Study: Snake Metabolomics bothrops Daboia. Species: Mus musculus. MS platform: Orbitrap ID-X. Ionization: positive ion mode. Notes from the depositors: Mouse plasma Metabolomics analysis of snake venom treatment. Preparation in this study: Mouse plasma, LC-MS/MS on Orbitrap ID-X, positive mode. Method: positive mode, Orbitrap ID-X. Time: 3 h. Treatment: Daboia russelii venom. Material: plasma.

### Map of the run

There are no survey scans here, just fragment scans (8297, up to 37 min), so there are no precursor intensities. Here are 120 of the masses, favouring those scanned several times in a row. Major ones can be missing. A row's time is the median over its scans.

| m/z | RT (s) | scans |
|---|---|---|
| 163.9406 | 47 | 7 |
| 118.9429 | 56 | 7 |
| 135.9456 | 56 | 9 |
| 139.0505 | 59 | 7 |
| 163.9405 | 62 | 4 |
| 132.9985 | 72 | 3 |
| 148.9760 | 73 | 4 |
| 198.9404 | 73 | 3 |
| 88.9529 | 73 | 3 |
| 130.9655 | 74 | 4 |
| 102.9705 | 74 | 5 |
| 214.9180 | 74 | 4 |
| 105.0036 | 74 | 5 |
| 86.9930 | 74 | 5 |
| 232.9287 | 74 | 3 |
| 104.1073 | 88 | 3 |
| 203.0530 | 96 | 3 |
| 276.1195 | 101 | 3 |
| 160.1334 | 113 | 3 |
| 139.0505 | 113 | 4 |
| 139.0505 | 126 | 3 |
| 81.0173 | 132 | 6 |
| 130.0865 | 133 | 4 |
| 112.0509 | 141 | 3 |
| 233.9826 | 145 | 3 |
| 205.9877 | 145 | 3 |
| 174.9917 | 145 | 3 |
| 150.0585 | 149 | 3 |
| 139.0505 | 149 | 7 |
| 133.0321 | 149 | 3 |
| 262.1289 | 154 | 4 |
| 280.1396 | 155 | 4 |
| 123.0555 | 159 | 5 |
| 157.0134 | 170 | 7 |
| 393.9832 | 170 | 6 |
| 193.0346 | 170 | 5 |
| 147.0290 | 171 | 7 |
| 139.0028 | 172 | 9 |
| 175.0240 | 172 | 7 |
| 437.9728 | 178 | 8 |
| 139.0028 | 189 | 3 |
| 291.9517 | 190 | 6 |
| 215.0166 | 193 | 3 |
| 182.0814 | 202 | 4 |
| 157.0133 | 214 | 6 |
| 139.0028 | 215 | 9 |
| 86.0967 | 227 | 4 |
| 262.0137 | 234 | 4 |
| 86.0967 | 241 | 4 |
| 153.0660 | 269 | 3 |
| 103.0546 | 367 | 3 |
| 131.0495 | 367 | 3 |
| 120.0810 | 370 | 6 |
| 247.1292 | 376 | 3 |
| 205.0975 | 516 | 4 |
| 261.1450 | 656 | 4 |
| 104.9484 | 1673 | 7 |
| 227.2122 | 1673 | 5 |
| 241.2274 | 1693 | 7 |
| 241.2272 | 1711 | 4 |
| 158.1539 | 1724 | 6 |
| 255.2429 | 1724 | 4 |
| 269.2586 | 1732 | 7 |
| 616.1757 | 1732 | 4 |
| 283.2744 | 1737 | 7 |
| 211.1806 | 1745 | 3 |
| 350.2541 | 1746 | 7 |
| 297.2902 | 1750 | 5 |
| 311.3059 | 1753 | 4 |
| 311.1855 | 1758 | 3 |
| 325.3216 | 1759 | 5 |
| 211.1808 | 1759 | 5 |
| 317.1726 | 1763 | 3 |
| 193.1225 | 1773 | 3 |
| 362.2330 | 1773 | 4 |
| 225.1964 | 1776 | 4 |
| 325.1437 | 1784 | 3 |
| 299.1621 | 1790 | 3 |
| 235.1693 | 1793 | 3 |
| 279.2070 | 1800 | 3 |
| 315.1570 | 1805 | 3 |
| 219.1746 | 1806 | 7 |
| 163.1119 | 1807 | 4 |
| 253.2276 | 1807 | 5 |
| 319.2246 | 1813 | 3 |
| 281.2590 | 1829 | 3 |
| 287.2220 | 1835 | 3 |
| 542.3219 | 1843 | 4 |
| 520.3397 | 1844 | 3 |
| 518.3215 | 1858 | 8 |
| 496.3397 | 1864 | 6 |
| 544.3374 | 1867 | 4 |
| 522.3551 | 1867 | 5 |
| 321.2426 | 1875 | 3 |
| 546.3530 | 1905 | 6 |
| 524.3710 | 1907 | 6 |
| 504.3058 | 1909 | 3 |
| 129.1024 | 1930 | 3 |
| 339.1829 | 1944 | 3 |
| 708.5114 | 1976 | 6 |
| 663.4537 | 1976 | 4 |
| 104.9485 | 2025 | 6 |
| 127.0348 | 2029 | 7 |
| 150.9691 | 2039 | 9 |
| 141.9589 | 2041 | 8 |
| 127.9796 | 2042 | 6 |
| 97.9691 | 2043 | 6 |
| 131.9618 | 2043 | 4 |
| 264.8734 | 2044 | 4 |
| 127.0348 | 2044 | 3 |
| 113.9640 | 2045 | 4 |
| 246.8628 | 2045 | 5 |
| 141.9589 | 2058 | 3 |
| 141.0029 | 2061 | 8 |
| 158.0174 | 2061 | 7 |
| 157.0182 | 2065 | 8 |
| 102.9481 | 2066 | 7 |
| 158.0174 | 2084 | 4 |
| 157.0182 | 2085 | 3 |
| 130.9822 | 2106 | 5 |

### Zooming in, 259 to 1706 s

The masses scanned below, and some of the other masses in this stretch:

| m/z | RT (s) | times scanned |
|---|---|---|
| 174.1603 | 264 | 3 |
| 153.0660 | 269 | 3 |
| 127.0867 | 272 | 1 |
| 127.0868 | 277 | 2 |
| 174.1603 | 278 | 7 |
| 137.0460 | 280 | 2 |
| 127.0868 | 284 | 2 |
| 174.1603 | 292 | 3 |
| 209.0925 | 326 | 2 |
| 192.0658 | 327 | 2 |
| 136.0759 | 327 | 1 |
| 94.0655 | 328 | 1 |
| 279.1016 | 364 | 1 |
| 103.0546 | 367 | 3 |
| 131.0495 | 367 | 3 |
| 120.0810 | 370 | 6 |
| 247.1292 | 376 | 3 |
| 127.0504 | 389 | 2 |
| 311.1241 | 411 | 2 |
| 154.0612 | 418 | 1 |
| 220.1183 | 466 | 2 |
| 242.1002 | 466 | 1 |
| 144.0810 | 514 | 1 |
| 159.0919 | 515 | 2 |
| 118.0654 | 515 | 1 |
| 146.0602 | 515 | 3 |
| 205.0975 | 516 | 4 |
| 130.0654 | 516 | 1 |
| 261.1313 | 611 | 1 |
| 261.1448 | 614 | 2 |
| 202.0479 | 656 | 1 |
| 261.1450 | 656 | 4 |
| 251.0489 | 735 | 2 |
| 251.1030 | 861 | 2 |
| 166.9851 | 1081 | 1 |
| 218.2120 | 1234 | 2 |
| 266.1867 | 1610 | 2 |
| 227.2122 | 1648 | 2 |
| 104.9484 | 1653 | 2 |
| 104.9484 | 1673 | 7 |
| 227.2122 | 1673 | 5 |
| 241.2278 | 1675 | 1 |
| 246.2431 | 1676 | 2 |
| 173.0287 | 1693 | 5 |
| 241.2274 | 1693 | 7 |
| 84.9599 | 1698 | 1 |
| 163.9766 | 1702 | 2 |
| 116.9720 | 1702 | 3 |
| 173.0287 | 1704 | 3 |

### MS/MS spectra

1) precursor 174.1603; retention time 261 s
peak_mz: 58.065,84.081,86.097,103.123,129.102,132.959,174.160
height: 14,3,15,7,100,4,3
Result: Ion formula C8H20N3O+; adduct and structure open. Confidence 0.98.
Assigned peaks: 58.065: C3H8N+ (C5H12N2O lost) | 86.097: C5H12N+ (C3H8N2O lost) | 103.123: C5H15N2+ (C3H5NO lost) | 129.102: C6H13N2O+ (C2H7N lost) | 174.160: precursor

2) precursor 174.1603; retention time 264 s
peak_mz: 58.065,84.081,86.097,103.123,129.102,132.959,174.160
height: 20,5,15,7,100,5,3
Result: Ion formula C8H20N3O+; adduct and structure open. Confidence 0.98.
Assigned peaks: 58.065: C3H8N+ (C5H12N2O lost) | 84.081: C5H10N+ (C3H10N2O lost) | 86.097: C5H12N+ (C3H8N2O lost) | 103.123: C5H15N2+ (C3H5NO lost) | 129.102: C6H13N2O+ (C2H7N lost) | 174.160: precursor

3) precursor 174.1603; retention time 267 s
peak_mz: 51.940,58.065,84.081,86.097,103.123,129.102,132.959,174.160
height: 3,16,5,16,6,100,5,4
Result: Ion formula C8H20N3O+; adduct and structure open. Confidence 0.98.
Assigned peaks: 58.065: C3H8N+ (C5H12N2O lost) | 84.081: C5H10N+ (C3H10N2O lost) | 86.097: C5H12N+ (C3H8N2O lost) | 103.123: C5H15N2+ (C3H5NO lost) | 129.102: C6H13N2O+ (C2H7N lost) | 174.160: precursor

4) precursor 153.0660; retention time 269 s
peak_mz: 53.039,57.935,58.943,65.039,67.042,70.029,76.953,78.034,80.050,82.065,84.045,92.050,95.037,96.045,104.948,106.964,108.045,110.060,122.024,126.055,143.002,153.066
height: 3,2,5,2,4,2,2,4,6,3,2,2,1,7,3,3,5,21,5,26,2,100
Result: [M+H]+ of C7H8N2O2: N1-Methyl-2-pyridone-5-carboxamide, Cn1cc(C(N)=O)ccc1=O. Confidence 0.93.
Possible structures for C7H8N2O2 [M+H]+ (probability): N1-Methyl-2-pyridone-5-carboxamide, Cn1cc(C(N)=O)ccc1=O 93% | none of these 7%
Assigned peaks: 53.039: C4H5+ (C3H4N2O2 lost) | 65.039: C5H5+ (C2H4N2O2 lost) | 70.029: C3H4NO+ (C4H5NO lost) | 78.034: C5H4N+ (C2H5NO2 lost) | 80.050: C5H6N+ (C2H3NO2 lost) | 82.065: C5H8N+ (C2HNO2 lost) | 84.045: C4H6NO+ (C3H3NO lost) | 92.050: C6H6N+ (CH3NO2 lost) | 96.045: C5H6NO+ (C2H3NO lost) | 108.045: C6H6NO+ (CH3NO lost) | 110.060: C6H8NO+ (HNCO lost) | 122.024: C6H4NO2+ (CH5N lost) | 126.055: C6H8NO2+ (HCN lost) | 153.066: precursor

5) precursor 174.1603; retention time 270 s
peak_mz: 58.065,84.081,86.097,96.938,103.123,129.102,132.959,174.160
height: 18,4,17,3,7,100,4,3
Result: Ion formula C8H20N3O+; adduct and structure open. Confidence 0.98.
Assigned peaks: 58.065: C3H8N+ (C5H12N2O lost) | 86.097: C5H12N+ (C3H8N2O lost) | 103.123: C5H15N2+ (C3H5NO lost) | 129.102: C6H13N2O+ (C2H7N lost) | 174.160: precursor

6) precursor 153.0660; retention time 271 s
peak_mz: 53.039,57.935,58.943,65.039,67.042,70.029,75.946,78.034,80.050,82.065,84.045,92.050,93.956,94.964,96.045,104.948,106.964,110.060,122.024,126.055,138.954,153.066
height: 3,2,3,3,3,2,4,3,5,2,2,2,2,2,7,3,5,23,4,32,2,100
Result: [M+H]+ of C7H8N2O2: N1-Methyl-2-pyridone-5-carboxamide, Cn1cc(C(N)=O)ccc1=O. Confidence 0.93.
Possible structures for C7H8N2O2 [M+H]+ (probability): N1-Methyl-2-pyridone-5-carboxamide, Cn1cc(C(N)=O)ccc1=O 93% | none of these 7%
Assigned peaks: 53.039: C4H5+ (C3H4N2O2 lost) | 65.039: C5H5+ (C2H4N2O2 lost) | 70.029: C3H4NO+ (C4H5NO lost) | 78.034: C5H4N+ (C2H5NO2 lost) | 80.050: C5H6N+ (C2H3NO2 lost) | 82.065: C5H8N+ (C2HNO2 lost) | 84.045: C4H6NO+ (C3H3NO lost) | 92.050: C6H6N+ (CH3NO2 lost) | 96.045: C5H6NO+ (C2H3NO lost) | 110.060: C6H8NO+ (HNCO lost) | 122.024: C6H4NO2+ (CH5N lost) | 126.055: C6H8NO2+ (HCN lost) | 153.066: precursor

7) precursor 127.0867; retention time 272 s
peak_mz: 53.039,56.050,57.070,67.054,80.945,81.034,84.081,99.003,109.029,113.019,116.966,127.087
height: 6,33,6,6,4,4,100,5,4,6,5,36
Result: Ion C6H11N2O+, likely [M+H]+ of C6H10N2O; structure open. Confidence 0.90.
Possible structures for C6H10N2O [M+H]+ (probability): C=CC1NC(=O)NC1C (in silico) 14% | 4-ethyl-5,6-dihydro-1H-pyrimidin-2-one, CCC1=NC(=O)NCC1 10% | 5-ethyl-3,4-dihydro-1H-pyrimidin-2-one, CCC1=CNC(=O)NC1 6% | 5-ethyl-4-methyl-1,3-oxazol-2-amine, CCc1oc(N)nc1C 4% | 4-ethyl-5-methyl-1,3-oxazol-2-amine, CCc1nc(N)oc1C 4% | none of these 62%
Assigned peaks: 53.039: C4H5+ (C2H6N2O lost) | 56.050: C3H6N+ (C3H5NO lost) | 57.070: C4H9+ (C2H2N2O lost) | 67.054: C5H7+ (CH4N2O lost) | 84.081: C5H10N+ (HNCO lost) | 127.087: precursor

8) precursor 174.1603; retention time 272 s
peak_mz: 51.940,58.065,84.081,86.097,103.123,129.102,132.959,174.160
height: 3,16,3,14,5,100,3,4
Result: Ion formula C8H20N3O+; adduct and structure open. Confidence 0.98.
Assigned peaks: 58.065: C3H8N+ (C5H12N2O lost) | 86.097: C5H12N+ (C3H8N2O lost) | 103.123: C5H15N2+ (C3H5NO lost) | 129.102: C6H13N2O+ (C2H7N lost) | 174.160: precursor

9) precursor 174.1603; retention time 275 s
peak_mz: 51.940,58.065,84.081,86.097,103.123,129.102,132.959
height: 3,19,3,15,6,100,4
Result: Ion formula C8H20N3O+; adduct and structure open. Confidence 0.98.
Assigned peaks: 58.065: C3H8N+ (C5H12N2O lost) | 86.097: C5H12N+ (C3H8N2O lost) | 103.123: C5H15N2+ (C3H5NO lost) | 129.102: C6H13N2O+ (C2H7N lost)

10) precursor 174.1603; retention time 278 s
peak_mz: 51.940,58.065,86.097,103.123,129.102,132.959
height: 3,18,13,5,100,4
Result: Ion formula C8H20N3O+; adduct and structure open. Confidence 0.98.
Assigned peaks: 58.065: C3H8N+ (C5H12N2O lost) | 86.097: C5H12N+ (C3H8N2O lost) | 103.123: C5H15N2+ (C3H5NO lost) | 129.102: C6H13N2O+ (C2H7N lost)

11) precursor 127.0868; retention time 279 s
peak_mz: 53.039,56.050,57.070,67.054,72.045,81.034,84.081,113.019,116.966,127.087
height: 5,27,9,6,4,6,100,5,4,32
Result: Ion C6H11N2O+, likely [M+H]+ of C6H10N2O; structure open. Confidence 0.90.
Possible structures for C6H10N2O [M+H]+ (probability): C=CC1NC(=O)NC1C (in silico) 14% | 4-ethyl-5,6-dihydro-1H-pyrimidin-2-one, CCC1=NC(=O)NCC1 10% | 5-ethyl-3,4-dihydro-1H-pyrimidin-2-one, CCC1=CNC(=O)NC1 6% | 5-ethyl-4-methyl-1,3-oxazol-2-amine, CCc1oc(N)nc1C 4% | 4-ethyl-5-methyl-1,3-oxazol-2-amine, CCc1nc(N)oc1C 4% | none of these 62%
Assigned peaks: 53.039: C4H5+ (C2H6N2O lost) | 56.050: C3H6N+ (C3H5NO lost) | 57.070: C4H9+ (C2H2N2O lost) | 67.054: C5H7+ (CH4N2O lost) | 81.034: C5H5O+ (CH6N2 lost) | 84.081: C5H10N+ (HNCO lost) | 127.087: precursor

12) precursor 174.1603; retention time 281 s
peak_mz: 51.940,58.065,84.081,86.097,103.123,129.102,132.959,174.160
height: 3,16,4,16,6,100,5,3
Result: Ion formula C8H20N3O+; adduct and structure open. Confidence 0.98.
Assigned peaks: 58.065: C3H8N+ (C5H12N2O lost) | 86.097: C5H12N+ (C3H8N2O lost) | 103.123: C5H15N2+ (C3H5NO lost) | 129.102: C6H13N2O+ (C2H7N lost) | 174.160: precursor

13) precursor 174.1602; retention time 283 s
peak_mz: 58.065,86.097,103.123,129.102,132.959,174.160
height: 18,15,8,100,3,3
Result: Ion formula C8H20N3O+; adduct and structure open. Confidence 0.98.
Assigned peaks: 58.065: C3H8N+ (C5H12N2O lost) | 86.097: C5H12N+ (C3H8N2O lost) | 103.123: C5H15N2+ (C3H5NO lost) | 129.102: C6H13N2O+ (C2H7N lost) | 174.160: precursor

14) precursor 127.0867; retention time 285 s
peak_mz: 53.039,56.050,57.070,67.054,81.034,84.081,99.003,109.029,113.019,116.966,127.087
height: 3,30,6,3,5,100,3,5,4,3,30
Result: Ion C6H11N2O+, likely [M+H]+ of C6H10N2O; structure open. Confidence 0.91.
Possible structures for C6H10N2O [M+H]+ (probability): C=CC1NC(=O)NC1C (in silico) 14% | 4-ethyl-5,6-dihydro-1H-pyrimidin-2-one, CCC1=NC(=O)NCC1 10% | 5-ethyl-3,4-dihydro-1H-pyrimidin-2-one, CCC1=CNC(=O)NC1 6% | 5-ethyl-4-methyl-1,3-oxazol-2-amine, CCc1oc(N)nc1C 4% | 4-ethyl-5-methyl-1,3-oxazol-2-amine, CCc1nc(N)oc1C 4% | none of these 62%
Assigned peaks: 56.050: C3H6N+ (C3H5NO lost) | 57.070: C4H9+ (C2H2N2O lost) | 81.034: C5H5O+ (CH6N2 lost) | 84.081: C5H10N+ (HNCO lost) | 127.087: precursor

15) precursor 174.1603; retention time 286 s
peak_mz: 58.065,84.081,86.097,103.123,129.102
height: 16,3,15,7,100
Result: Ion formula C8H20N3O+; adduct and structure open. Confidence 0.98.
Assigned peaks: 58.065: C3H8N+ (C5H12N2O lost) | 86.097: C5H12N+ (C3H8N2O lost) | 103.123: C5H15N2+ (C3H5NO lost) | 129.102: C6H13N2O+ (C2H7N lost)

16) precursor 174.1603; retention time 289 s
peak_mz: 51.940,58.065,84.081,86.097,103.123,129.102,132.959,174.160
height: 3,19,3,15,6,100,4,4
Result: Ion formula C8H20N3O+; adduct and structure open. Confidence 0.98.
Assigned peaks: 58.065: C3H8N+ (C5H12N2O lost) | 86.097: C5H12N+ (C3H8N2O lost) | 103.123: C5H15N2+ (C3H5NO lost) | 129.102: C6H13N2O+ (C2H7N lost) | 174.160: precursor

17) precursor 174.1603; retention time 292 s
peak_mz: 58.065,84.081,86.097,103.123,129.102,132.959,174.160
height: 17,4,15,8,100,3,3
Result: Ion formula C8H20N3O+; adduct and structure open. Confidence 0.98.
Assigned peaks: 58.065: C3H8N+ (C5H12N2O lost) | 86.097: C5H12N+ (C3H8N2O lost) | 103.123: C5H15N2+ (C3H5NO lost) | 129.102: C6H13N2O+ (C2H7N lost) | 174.160: precursor

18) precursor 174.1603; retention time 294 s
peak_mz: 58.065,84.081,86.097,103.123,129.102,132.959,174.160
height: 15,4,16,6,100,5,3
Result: Ion formula C8H20N3O+; adduct and structure open. Confidence 0.98.
Assigned peaks: 58.065: C3H8N+ (C5H12N2O lost) | 86.097: C5H12N+ (C3H8N2O lost) | 103.123: C5H15N2+ (C3H5NO lost) | 129.102: C6H13N2O+ (C2H7N lost) | 174.160: precursor

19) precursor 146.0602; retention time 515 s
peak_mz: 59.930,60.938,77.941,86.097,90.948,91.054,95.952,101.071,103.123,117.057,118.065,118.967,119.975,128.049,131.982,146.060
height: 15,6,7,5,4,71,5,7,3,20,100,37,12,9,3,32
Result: Ion formula C9H8NO+; adduct and structure open. May be an in-source fragment. Confidence 1.00.
Assigned peaks: 91.054: C7H7+ (C2HNO lost) | 117.057: C8H7N+• | 118.065: C8H8N+ (CO lost) | 128.049: C9H6N+ (H2O lost) | 146.060: precursor

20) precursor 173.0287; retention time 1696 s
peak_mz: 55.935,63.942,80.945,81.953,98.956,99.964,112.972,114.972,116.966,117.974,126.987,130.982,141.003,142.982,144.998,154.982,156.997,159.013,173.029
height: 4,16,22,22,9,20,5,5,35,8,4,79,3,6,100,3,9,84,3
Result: Likely inorganic or metal-containing ion. Confidence 0.80.

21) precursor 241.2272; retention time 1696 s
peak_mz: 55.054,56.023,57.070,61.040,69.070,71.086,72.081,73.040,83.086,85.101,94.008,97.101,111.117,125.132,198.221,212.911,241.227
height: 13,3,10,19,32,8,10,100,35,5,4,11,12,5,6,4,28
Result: Ion C14H29N2O+, likely [M+H]+ of C14H28N2O; structure open. Confidence 0.89.
Possible structures for C14H28N2O [M+H]+ (probability): 4-undecylimidazolidin-2-one, CCCCCCCCCCCC1CNC(=O)N1 8% | 5,5-dipentyl-1,3-diazinan-2-one, CCCCCC1(CCCCC)CNC(=O)NC1 7% | 4,5,6-tri(propan-2-yl)-1,3-diazepan-2-one, CC(C)C1CNC(=O)NC(C(C)C)C1C(C)C 4% | CCCCCC1(CCCCC)CCNC(=O)N1 (in silico) 3% | none of these 78%
Assigned peaks: 55.054: C4H7+ (C10H22N2O lost) | 57.070: C4H9+ (C10H20N2O lost) | 69.070: C5H9+ (C9H20N2O lost) | 71.086: C5H11+ (C9H18N2O lost) | 72.081: C4H10N+ (C10H19NO lost) | 73.040: C2H5N2O+ (C12H24 lost) | 83.086: C6H11+ (C8H18N2O lost) | 85.101: C6H13+ (C8H16N2O lost) | 97.101: C7H13+ (C7H16N2O lost) | 111.117: C8H15+ (C6H14N2O lost) | 125.132: C9H17+ (C5H12N2O lost) | 198.221: C13H28N+ (HNCO lost) | 241.227: precursor

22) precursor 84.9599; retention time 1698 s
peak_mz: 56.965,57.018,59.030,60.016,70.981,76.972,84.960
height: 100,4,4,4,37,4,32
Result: Likely calcium adduct ion: CaCHO2+. This scan alone may not settle the call. Confidence 0.92.

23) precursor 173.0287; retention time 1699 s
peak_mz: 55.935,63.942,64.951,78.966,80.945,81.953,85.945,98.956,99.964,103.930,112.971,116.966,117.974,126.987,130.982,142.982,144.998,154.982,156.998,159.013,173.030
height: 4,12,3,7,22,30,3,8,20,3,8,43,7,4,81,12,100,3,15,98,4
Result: Likely inorganic or metal-containing ion. Confidence 0.80.

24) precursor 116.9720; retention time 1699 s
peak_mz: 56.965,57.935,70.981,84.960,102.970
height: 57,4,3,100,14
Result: Likely inorganic or metal-containing ion. Confidence 0.80.

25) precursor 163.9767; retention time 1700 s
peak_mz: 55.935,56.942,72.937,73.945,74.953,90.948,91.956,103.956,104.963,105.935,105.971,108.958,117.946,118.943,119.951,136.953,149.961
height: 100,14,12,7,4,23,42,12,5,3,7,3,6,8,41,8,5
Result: Likely inorganic or metal-containing ion. Confidence 0.80.

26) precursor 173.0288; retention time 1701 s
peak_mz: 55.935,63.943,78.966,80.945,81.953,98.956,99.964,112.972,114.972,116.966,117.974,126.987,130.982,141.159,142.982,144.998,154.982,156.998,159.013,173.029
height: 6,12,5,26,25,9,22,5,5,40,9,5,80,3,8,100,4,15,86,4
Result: Likely inorganic or metal-containing ion. Confidence 0.80.

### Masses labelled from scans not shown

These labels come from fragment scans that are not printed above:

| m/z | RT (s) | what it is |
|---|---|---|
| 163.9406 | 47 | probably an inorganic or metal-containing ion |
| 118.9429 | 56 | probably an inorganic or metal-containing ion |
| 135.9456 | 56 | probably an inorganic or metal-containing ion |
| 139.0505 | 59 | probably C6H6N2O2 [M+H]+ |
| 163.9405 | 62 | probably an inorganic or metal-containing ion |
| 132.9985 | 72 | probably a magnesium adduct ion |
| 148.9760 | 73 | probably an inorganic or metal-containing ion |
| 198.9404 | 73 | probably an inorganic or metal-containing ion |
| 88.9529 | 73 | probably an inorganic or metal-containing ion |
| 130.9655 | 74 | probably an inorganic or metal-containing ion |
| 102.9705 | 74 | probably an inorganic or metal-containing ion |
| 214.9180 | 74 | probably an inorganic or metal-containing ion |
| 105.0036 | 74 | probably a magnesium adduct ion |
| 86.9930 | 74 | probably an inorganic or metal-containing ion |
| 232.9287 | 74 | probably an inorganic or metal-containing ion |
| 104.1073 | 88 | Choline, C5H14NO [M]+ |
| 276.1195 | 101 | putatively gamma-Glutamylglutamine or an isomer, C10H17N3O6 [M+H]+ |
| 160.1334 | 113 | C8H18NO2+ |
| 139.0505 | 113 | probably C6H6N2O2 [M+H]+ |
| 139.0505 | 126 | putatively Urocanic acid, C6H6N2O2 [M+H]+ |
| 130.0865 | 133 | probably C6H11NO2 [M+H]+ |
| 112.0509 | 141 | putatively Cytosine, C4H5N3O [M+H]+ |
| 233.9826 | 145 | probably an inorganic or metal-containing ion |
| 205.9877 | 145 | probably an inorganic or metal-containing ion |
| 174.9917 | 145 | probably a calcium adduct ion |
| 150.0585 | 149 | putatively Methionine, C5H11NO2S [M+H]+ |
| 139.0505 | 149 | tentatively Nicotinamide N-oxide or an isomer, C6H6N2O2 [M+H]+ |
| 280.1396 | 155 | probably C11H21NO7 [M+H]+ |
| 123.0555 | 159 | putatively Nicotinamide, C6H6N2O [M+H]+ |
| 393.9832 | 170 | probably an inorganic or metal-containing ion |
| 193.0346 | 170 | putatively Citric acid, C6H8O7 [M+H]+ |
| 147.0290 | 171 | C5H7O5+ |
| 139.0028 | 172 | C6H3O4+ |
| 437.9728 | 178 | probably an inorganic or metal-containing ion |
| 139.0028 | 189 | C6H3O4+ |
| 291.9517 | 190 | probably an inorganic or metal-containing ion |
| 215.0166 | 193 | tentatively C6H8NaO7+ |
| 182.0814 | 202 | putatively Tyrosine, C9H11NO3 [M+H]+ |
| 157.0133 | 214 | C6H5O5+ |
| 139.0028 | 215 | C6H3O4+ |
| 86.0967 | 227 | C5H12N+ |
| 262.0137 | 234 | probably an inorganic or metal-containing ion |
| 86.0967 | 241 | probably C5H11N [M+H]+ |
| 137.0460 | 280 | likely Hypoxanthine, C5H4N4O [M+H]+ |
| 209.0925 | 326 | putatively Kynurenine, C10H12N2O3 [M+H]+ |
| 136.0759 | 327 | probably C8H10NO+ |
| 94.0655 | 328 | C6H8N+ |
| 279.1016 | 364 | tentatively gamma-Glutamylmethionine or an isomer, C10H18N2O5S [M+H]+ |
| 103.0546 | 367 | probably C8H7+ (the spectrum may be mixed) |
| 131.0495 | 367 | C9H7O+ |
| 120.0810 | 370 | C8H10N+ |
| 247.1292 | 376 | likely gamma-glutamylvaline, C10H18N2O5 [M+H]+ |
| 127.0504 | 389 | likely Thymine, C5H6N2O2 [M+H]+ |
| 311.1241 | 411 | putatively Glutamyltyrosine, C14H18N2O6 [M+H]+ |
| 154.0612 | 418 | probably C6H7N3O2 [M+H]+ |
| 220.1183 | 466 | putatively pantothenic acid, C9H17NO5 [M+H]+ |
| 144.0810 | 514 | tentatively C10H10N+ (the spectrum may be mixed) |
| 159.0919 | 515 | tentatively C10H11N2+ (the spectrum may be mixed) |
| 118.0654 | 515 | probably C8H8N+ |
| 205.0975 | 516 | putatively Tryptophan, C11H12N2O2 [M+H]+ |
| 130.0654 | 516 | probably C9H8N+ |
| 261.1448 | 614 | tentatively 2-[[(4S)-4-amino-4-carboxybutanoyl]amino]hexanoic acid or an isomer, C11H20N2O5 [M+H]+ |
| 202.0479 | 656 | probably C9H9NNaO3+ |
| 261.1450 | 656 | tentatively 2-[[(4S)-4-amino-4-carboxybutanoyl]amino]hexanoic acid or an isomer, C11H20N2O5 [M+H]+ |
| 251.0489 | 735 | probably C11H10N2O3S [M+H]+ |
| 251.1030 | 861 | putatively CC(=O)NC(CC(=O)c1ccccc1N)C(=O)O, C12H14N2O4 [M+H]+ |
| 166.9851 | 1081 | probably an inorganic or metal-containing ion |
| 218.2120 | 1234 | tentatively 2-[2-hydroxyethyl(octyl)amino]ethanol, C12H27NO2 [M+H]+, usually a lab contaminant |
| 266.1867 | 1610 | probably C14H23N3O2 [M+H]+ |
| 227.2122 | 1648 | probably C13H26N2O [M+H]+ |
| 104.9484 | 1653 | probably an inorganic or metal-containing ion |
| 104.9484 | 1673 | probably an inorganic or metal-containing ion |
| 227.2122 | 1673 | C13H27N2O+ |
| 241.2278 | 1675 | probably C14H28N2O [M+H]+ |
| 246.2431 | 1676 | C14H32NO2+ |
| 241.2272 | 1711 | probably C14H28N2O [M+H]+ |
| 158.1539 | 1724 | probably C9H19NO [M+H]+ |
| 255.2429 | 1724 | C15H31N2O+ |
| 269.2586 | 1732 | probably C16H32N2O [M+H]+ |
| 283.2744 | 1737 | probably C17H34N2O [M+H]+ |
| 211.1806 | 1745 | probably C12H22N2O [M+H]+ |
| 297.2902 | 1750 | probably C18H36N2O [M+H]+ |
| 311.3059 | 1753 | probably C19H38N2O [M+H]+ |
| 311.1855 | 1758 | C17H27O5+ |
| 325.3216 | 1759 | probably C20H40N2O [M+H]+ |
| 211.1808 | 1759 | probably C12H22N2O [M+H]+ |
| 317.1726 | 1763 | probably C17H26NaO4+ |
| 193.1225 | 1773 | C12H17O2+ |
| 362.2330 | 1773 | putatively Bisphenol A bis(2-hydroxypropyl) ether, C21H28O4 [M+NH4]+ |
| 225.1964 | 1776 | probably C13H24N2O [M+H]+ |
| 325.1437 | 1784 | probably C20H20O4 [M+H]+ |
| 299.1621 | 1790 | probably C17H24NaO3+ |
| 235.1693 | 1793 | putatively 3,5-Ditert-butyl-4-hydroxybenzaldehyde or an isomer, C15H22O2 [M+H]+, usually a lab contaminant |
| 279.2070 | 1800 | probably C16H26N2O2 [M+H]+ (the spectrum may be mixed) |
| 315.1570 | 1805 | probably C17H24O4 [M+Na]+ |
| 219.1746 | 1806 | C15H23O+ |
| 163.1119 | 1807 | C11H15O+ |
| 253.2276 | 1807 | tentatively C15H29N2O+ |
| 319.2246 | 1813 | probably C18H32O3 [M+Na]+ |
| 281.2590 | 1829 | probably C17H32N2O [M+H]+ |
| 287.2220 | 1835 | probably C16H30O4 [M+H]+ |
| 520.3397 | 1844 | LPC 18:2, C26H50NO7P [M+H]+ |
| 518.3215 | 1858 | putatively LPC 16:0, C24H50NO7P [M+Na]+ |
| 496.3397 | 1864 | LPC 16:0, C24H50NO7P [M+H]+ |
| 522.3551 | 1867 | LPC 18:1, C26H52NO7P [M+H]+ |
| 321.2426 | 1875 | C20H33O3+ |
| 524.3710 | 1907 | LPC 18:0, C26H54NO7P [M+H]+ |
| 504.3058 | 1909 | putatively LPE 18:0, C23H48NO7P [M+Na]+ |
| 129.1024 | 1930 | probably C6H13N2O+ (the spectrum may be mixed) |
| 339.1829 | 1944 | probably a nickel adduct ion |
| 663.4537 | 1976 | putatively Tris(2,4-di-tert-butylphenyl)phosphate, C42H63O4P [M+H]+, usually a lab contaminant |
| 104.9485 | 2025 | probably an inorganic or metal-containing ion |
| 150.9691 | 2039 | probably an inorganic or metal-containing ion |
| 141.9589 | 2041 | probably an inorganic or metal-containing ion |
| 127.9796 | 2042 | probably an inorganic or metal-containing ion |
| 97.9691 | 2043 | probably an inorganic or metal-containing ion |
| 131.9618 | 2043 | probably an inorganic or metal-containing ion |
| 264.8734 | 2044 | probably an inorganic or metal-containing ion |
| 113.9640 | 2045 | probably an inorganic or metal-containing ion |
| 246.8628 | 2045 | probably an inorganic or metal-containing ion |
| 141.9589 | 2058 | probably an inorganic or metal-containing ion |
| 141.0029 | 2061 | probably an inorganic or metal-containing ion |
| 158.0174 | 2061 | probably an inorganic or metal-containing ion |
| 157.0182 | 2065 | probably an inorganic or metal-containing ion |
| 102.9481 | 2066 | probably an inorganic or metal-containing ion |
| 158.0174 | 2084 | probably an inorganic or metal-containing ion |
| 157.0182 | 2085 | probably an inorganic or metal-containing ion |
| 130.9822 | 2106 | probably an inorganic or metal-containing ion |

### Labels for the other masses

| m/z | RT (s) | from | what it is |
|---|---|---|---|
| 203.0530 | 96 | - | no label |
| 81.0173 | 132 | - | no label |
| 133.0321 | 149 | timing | probably [M+H-NH3]+ of the molecule that gives 150.0585 (putatively Methionine) |
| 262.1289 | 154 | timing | probably [M+H-H2O]+ of the molecule that gives 280.1396 (C11H21NO7) |
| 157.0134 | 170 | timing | probably [M+H-2H2O]+ of the molecule that gives 193.0346 (putatively Citric acid) |
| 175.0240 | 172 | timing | probably [M+H-H2O]+ of the molecule that gives 193.0346 (putatively Citric acid) |
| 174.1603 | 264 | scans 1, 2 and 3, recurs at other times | C8H20N3O+ (perhaps background, or a peak's tail) |
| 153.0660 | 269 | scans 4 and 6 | N1-Methyl-2-pyridone-5-carboxamide, C7H8N2O2 [M+H]+ |
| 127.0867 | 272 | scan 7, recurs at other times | probably C6H10N2O [M+H]+ (perhaps background, or a peak's tail) |
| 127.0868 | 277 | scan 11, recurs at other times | probably C6H10N2O [M+H]+ (perhaps background, or a peak's tail) |
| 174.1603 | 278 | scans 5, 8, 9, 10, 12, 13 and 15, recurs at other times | C8H20N3O+ (perhaps background, or a peak's tail) |
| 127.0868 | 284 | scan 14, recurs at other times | probably C6H10N2O [M+H]+ (perhaps background, or a peak's tail) |
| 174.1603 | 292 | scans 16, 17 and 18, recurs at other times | C8H20N3O+ (perhaps background, or a peak's tail) |
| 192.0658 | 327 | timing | probably [M+H-NH3]+ of the molecule that gives 209.0925 (putatively Kynurenine) |
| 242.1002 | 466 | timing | probably [M+Na]+ of the molecule that gives 220.1183 (putatively pantothenic acid) |
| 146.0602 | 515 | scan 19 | C9H8NO+ |
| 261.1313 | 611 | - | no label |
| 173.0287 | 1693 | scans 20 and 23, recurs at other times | probably an inorganic or metal-containing ion (perhaps background, or a peak's tail) |
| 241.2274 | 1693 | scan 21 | probably C14H28N2O [M+H]+ |
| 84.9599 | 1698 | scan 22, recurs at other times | probably a calcium adduct ion (perhaps background, or a peak's tail) |
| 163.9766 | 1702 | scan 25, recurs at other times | probably an inorganic or metal-containing ion (perhaps background, or a peak's tail) |
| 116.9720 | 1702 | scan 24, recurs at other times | probably an inorganic or metal-containing ion (perhaps background, or a peak's tail) |
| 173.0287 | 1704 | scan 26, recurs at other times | probably an inorganic or metal-containing ion (perhaps background, or a peak's tail) |
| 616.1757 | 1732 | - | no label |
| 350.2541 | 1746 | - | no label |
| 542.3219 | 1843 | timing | probably [M+Na]+ of the molecule that gives 520.3397 (LPC 18:2) |
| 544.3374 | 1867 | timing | probably [M+Na]+ of the molecule that gives 522.3551 (LPC 18:1) |
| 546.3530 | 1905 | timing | probably [M+Na]+ of the molecule that gives 524.3710 (LPC 18:0) |
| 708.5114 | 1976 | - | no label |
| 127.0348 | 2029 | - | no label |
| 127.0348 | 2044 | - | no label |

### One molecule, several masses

- At 149 s, 2 masses probably come from one molecule, putatively Methionine (C5H11NO2S): 150.0585 [M+H]+ and 133.0321 [M+H-NH3]+.
- At 155 s, 2 masses probably come from one molecule, C11H21NO7: 280.1396 [M+H]+ and 262.1289 [M+H-H2O]+.
- At 170 s, 3 masses probably come from one molecule, putatively Citric acid (C6H8O7): 193.0346 [M+H]+, 175.0240 [M+H-H2O]+ and 157.0134 [M+H-2H2O]+.
- At 326 s, 2 masses probably come from one molecule, putatively Kynurenine (C10H12N2O3): 209.0925 [M+H]+ and 192.0658 [M+H-NH3]+.
- At 466 s, 2 masses probably come from one molecule, putatively pantothenic acid (C9H17NO5): 220.1183 [M+H]+ and 242.1002 [M+Na]+.
- At 1844 s, 2 masses probably come from one molecule, LPC 18:2 (C26H50NO7P): 520.3397 [M+H]+ and 542.3219 [M+Na]+.
- At 1867 s, 2 masses probably come from one molecule, LPC 18:1 (C26H52NO7P): 522.3551 [M+H]+ and 544.3374 [M+Na]+.
- At 1907 s, 2 masses probably come from one molecule, LPC 18:0 (C26H54NO7P): 524.3710 [M+H]+ and 546.3530 [M+Na]+.